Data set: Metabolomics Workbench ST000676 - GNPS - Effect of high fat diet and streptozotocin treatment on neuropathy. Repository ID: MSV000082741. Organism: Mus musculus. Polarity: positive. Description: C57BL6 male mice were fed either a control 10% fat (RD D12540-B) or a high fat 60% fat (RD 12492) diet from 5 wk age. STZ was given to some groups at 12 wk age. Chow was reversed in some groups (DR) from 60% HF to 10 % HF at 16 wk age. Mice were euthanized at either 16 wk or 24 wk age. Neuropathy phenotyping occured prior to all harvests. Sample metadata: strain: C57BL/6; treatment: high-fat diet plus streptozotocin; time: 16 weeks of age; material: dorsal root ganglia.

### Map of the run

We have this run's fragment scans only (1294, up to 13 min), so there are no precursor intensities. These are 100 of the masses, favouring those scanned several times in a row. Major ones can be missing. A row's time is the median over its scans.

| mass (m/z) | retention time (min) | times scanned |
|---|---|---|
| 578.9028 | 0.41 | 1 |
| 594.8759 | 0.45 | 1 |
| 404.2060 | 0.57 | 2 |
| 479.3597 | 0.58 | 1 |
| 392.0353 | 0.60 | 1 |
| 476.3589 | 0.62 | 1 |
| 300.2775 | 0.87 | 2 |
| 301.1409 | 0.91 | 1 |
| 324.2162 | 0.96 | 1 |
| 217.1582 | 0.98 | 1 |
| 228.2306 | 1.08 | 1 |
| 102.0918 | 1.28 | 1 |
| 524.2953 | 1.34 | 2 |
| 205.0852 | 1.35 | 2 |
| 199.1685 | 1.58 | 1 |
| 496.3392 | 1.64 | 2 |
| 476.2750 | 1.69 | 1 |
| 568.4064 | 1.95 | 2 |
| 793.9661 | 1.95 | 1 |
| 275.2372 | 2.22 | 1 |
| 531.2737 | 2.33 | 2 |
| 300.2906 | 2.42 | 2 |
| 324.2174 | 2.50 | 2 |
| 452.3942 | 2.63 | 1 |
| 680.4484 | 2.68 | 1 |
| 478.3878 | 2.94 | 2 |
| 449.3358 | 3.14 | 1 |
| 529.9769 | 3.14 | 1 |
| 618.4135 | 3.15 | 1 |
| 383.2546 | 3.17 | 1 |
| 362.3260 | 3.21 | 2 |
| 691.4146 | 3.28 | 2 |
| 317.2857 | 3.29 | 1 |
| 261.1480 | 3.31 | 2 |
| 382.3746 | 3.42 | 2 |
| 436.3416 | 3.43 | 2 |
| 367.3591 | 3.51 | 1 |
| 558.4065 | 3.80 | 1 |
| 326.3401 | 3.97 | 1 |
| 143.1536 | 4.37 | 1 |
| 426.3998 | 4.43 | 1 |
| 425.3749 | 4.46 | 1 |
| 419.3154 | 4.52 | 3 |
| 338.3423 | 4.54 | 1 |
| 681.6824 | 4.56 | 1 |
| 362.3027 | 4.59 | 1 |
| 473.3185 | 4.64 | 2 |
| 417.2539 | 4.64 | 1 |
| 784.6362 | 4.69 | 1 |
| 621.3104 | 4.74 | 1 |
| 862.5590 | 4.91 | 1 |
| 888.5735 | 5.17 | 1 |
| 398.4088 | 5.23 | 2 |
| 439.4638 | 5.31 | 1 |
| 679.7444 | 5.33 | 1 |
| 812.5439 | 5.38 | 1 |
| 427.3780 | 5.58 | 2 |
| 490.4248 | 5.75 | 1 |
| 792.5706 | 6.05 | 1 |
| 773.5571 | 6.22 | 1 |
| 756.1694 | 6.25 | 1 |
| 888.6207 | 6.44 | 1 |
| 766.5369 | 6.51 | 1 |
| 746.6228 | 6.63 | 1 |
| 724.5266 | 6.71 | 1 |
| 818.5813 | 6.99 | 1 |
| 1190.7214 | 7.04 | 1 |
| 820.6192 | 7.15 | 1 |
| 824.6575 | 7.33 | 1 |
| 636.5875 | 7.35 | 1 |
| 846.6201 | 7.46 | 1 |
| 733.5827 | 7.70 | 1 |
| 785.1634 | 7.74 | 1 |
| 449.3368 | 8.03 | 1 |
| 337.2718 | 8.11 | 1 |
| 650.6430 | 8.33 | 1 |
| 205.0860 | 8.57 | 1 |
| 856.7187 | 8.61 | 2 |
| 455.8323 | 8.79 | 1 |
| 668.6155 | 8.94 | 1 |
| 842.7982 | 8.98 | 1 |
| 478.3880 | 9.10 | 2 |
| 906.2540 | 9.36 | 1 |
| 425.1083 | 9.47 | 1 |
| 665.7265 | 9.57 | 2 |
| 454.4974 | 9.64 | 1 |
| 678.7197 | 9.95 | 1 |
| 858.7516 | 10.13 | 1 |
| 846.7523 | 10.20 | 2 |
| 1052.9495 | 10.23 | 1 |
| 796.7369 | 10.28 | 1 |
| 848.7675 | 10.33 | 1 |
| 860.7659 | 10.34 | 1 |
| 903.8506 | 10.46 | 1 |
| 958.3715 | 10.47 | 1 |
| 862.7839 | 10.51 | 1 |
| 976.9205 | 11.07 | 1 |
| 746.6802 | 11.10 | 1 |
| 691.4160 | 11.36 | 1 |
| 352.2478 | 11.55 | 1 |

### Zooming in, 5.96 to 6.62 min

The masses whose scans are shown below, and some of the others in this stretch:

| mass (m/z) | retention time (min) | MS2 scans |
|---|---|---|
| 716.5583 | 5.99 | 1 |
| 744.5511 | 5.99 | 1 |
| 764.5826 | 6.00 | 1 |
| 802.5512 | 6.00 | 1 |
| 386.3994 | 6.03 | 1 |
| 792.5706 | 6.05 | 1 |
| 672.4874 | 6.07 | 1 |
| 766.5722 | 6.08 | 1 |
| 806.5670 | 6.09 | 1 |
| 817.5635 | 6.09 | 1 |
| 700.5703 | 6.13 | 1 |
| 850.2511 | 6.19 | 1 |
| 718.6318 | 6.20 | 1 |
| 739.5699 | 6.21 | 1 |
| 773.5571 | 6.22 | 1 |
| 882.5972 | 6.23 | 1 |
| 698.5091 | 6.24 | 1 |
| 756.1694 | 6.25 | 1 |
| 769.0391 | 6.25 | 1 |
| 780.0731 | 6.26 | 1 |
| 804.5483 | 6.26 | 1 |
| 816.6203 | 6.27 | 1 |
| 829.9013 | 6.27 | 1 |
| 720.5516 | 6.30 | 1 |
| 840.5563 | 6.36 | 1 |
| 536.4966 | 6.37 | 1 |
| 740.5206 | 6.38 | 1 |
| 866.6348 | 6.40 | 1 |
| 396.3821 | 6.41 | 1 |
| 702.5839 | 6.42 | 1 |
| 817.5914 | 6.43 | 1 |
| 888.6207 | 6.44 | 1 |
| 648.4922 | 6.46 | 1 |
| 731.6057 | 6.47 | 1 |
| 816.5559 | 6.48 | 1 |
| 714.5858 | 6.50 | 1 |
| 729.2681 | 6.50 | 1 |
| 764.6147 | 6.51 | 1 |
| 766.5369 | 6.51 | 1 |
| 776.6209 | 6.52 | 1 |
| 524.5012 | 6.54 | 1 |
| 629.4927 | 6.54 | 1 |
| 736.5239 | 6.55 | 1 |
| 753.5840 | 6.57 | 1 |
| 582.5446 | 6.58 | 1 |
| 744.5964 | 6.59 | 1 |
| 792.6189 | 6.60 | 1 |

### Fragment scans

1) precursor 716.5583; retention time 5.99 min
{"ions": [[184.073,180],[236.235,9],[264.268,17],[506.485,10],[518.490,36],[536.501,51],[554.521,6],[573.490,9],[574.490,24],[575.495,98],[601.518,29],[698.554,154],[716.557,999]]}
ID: Level 3: PC O-32:2 | C40H78NO7P | [M+H]+.
Fragment ions: 184.073: C5H15NO4P+; 264.268: C18H34N+; 518.490: C34H64NO2+ (C6H15O5P lost); 536.501: C34H66NO3+ (C6H13O4P lost); 573.490: C37H65O4+; 601.518: C39H69O4+; 716.557: C40H79NO7P+ precursor

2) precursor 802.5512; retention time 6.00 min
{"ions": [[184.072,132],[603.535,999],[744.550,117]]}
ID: Ion C43H81NO10P+, likely [M+H]+ of C43H80NO10P; structure open. Estimated probability 0.98. Likely class: Glycerophospholipids.
Fragment ions: 184.072: C5H15NO4P+; 603.535: C39H71O4+ (C4H10NO6P lost); 744.550: C41H79NO8P+ (C2H2O2 lost)
Structure candidates for C43H80NO10P [M+H]+, most likely first: CCCCCCCCC=CCCCCCCCC(=O)OCC(COP(=O)(O)OCC(N)C(=O)OC)OC(=O)CCCCCCCC=CCCCCCCCC, p=0.09; CCCCCCCCC=CCCCCCCCC(=O)OCC(COP(=O)(O)OC(C)C(N)C(=O)O)OC(=O)CCCCCCCC=CCCCCCCCC, p=0.05; CCCCCCCCC=CCCCCCCCC(=O)OCC(COP(=O)(O)OCCNCC(=O)O)OC(=O)CCCCCCCC=CCCCCCCCC (in silico), p=0.03; something else, p=0.83

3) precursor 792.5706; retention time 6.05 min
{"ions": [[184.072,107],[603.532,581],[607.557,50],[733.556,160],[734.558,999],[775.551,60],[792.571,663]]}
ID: Level 3: PG 36:2 | C42H79O10P | [M+NH4]+. Only the total of carbons and double bonds is known.
Fragment ions: 603.532: C39H71O4+; 775.551: C42H80O10P+ (NH3 lost); 792.571: C42H83NO10P+ precursor

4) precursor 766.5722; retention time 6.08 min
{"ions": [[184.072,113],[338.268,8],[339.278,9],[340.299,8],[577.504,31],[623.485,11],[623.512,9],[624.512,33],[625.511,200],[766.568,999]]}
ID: Level 3: PC O-36:5 | C44H80NO7P | [M+H]+.
Fragment ions: 184.072: C5H15NO4P+; 338.268: C20H36NO3+; 624.512: C37H71NO4P+ (C7H10O3 lost); 766.568: C44H81NO7P+ precursor

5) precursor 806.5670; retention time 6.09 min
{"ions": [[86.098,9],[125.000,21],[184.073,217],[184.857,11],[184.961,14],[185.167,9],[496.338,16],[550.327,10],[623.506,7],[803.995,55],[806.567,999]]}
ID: Fragments are those of a phosphatidylcholine. Mass fits PC 38:6, C46H80NO8P, as [M+H]+. Sum composition; the individual chains are not resolved.
Fragment ions: 125.000: C2H6O4P+; 184.073: C5H15NO4P+; 550.327: C30H49NO6P+; 806.567: C46H81NO8P+ precursor

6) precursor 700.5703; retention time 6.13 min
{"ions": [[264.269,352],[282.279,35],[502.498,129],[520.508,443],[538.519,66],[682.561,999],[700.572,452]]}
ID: hexosylceramide; HexCer 18:1;O2/16:0; C40H77NO8; [M+H]+. Double-bond positions are not determined.
Fragment ions: 264.269: C18H34N+; 502.498: C34H64NO+ (C6H14O7 lost); 520.508: C34H66NO2+ (C6H12O6 lost); 538.519: C34H68NO3+ (C6H10O5 lost); 682.561: C40H76NO7+ (H2O lost); 700.572: C40H78NO8+ precursor

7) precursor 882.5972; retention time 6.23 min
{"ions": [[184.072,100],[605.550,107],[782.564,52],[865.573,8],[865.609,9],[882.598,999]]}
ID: Level 3: PC 44:10 | C52H84NO8P | [M+H]+.
Fragment ions: 184.072: C5H15NO4P+; 605.550: C39H73O4+; 865.573: C52H82O8P+ (NH3 lost); 882.598: C52H85NO8P+ precursor

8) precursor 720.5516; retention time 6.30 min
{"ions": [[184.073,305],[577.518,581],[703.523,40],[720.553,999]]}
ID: Lipid: PC 31:0 (C39H78NO8P, [M+H]+).
Fragment ions: 184.073: C5H15NO4P+; 577.518: C37H69O4+; 703.523: C39H76O8P+ (NH3 lost); 720.553: C39H79NO8P+ precursor

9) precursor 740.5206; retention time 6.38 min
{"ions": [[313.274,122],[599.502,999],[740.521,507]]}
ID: PE 36:4, C41H74NO8P, [M+H]+; phosphatidylethanolamine by its class-specific fragments. Sum composition; the individual chains are not resolved.
Fragment ions: 313.274: C19H37O3+; 599.502: C39H67O4+ (C2H8NO4P lost); 740.521: C41H75NO8P+ precursor

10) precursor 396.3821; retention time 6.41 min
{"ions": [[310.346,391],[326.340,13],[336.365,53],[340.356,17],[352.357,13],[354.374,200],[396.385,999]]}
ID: The ion is C25H50NO2+. Estimated probability 0.96.
Fragment ions: 310.346: C21H44N+ (C4H6O2 lost); 340.356: C22H46NO+ (C3H4O lost); 354.374: C23H48NO+ (C2H2O lost); 396.385: C25H50NO2+ precursor

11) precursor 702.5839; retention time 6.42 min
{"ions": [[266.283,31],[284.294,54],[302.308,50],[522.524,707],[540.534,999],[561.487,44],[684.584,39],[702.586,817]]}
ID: [M+H]+ of C40H79NO8. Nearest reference: HexCer 34:0;O2; the fit is partial.
Fragment ions: 266.283: C18H36N+; 284.294: C18H38NO+; 522.524: C34H68NO2+ (C6H12O6 lost); 540.534: C34H70NO3+ (C6H10O5 lost); 702.586: C40H80NO8+ precursor

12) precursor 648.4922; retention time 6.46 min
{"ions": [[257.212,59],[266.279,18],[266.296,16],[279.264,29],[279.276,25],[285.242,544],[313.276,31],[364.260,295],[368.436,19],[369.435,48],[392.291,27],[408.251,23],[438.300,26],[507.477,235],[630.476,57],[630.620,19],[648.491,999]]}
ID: Ion C35H71NO7P+, likely [M+H]+ of C35H70NO7P; structure open. Estimated probability 0.98. Likely class: Glycerophospholipids.
Fragment ions: 257.212: C15H29O3+; 285.242: C17H33O3+; 364.260: C18H39NO4P+; 392.291: C20H43NO4P+; 408.251: C19H39NO6P+; 507.477: C33H63O3+ (C2H8NO4P lost); 648.491: C35H71NO7P+ precursor

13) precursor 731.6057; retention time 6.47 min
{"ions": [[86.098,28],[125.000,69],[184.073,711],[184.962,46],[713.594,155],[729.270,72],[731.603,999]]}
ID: Fragments are those of a sphingomyelin. Mass fits SM 36:1;O2, C41H83N2O6P, as [M+H]+.
Fragment ions: 125.000: C2H6O4P+; 184.073: C5H15NO4P+; 713.594: C41H82N2O5P+ (H2O lost); 731.603: C41H84N2O6P+ precursor

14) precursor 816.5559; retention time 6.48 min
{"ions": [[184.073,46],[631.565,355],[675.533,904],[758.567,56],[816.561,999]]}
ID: The ion is best explained as C47H79NO8P+.
Fragment ions: 184.073: C5H15NO4P+; 631.565: C41H75O4+ (C6H4NO4P lost); 675.533: C45H71O4+ (C2H8NO4P lost); 816.561: C47H79NO8P+ precursor

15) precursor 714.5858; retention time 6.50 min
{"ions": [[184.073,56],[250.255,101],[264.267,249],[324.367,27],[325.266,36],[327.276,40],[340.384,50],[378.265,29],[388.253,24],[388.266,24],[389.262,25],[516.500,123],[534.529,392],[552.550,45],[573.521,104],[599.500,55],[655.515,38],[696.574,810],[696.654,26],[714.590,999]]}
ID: The fragments point to hexosylceramide: HexCer 18:1;O2/17:0, C41H79NO8, [M+H]+.
Fragment ions: 264.267: C18H34N+; 516.500: C31H66NO4+ (C10H14O4 lost); 552.550: C39H70N+; 573.521: C38H69O3+; 599.500: C39H67O4+; 655.515: C38H71O8+ (C3H9N lost); 696.574: C41H78NO7+ (H2O lost); 714.590: C41H80NO8+ precursor

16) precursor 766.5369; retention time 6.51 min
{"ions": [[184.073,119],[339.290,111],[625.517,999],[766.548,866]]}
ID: The ion is C43H77NO8P+. Estimated probability 1.00. Likely class: Glycerophospholipids.
Fragment ions: 184.073: C5H15NO4P+; 339.290: C21H39O3+; 625.517: C41H69O4+ (C2H8NO4P lost)

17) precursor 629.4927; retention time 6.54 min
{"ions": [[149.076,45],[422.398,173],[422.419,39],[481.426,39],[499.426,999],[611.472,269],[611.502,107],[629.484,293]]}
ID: Ion C35H69N2O5S+, likely [M+H]+ of C35H68N2O5S; structure open. Estimated probability 0.98.
Fragment ions: 422.398: C27H52NO2+; 629.484: C35H69N2O5S+ precursor
Structure candidates for C35H68N2O5S [M+H]+, most likely first: CCCCCCCCCCCCCCCCCCCCCCCC(=O)SCCNC(=O)CCNC(=O)C(O)C(C)(C)CO (in silico), p=0.11; something else, p=0.89

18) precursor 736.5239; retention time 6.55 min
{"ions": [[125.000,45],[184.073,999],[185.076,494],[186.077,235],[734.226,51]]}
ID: [M+H]+ of PC O-34:6, C42H74NO7P (rule-based lipid annotation). Sum composition; the individual chains are not resolved.
Fragment ions: 125.000: C2H6O4P+; 184.073: C5H15NO4P+

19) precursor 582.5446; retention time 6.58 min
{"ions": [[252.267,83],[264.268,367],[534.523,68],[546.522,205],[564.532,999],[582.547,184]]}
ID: Lipid Cer 36:1;O3 (C36H71NO4, [M+H]+); chains and positions are not fixed. Estimated probability 0.97.
Fragment ions: 252.267: C17H34N+; 264.268: C18H34N+; 534.523: C35H68NO2+ (CH4O2 lost); 546.522: C36H68NO2+ (2 H2O lost); 564.532: C36H70NO3+ (H2O lost); 582.547: C36H72NO4+ precursor

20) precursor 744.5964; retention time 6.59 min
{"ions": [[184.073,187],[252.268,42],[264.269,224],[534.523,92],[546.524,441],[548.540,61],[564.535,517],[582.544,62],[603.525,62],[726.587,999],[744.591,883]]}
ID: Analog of HexCer 35:1;O2; mass difference +30.0106, +CH2O. Ion C42H82NO9+, neutral C42H81NO9. The formula is firmer than the structure.
Fragment ions: 252.268: C17H34N+; 264.269: C18H34N+; 534.523: C35H68NO2+; 546.524: C36H68NO2+ (C6H14O7 lost); 548.540: C36H70NO2+ (C6H12O7 lost); 564.535: C36H70NO3+ (C6H12O6 lost); 726.587: C42H80NO8+ (H2O lost); 744.591: C42H82NO9+ precursor

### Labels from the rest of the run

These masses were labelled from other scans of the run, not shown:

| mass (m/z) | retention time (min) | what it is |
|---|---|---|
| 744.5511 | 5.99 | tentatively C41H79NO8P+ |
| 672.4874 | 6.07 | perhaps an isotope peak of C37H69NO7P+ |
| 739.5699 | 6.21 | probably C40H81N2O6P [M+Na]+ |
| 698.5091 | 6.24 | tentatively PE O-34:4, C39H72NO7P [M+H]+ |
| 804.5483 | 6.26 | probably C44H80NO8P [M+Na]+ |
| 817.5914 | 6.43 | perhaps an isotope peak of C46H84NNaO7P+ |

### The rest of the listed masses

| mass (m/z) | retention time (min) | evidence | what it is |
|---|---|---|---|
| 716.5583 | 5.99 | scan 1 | PC O-32:2, C40H78NO7P [M+H]+ |
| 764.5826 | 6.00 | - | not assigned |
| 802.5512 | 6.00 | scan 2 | probably C43H80NO10P [M+H]+ |
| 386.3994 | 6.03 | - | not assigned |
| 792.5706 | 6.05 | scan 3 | PG 36:2 or its isomer BMP, C42H79O10P [M+NH4]+ |
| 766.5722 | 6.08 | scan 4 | PC O-36:5, C44H80NO7P [M+H]+ |
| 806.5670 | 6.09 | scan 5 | PC 38:6, C46H80NO8P [M+H]+ |
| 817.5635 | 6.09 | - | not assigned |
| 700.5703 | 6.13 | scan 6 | HexCer 18:1;O2/16:0, C40H77NO8 [M+H]+ |
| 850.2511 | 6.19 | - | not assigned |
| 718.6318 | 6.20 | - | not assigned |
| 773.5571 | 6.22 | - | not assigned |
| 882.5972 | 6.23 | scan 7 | PC 44:10, C52H84NO8P [M+H]+ |
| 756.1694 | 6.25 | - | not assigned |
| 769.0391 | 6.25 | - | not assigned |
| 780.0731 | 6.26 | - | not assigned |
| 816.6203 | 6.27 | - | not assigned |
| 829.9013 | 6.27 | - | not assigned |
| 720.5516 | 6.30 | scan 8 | PC 31:0, C39H78NO8P [M+H]+ |
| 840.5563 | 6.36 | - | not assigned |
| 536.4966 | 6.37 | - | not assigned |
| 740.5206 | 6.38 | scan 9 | PE 36:4, C41H74NO8P [M+H]+ |
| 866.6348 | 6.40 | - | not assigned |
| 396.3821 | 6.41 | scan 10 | C25H50NO2+ |
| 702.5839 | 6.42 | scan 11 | tentatively HexCer 34:0;O2 or an isomer, C40H79NO8 [M+H]+ |
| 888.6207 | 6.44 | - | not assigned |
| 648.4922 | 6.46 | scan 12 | probably C35H70NO7P [M+H]+ |
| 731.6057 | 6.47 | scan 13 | SM 36:1;O2, C41H83N2O6P [M+H]+ |
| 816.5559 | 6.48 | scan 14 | C47H79NO8P+ |
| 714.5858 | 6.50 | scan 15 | HexCer 18:1;O2/17:0, C41H79NO8 [M+H]+ |
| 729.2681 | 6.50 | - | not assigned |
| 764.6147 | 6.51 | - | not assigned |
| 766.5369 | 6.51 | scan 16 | C43H77NO8P+ |
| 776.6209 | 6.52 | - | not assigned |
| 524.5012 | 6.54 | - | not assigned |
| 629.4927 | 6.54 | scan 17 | probably C35H68N2O5S [M+H]+ |
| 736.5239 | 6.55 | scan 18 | PC O-34:6, C42H74NO7P [M+H]+ |
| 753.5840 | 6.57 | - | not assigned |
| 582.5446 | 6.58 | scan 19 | Cer 36:1;O3, C36H71NO4 [M+H]+ |
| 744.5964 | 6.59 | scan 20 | C42H82NO9+ |
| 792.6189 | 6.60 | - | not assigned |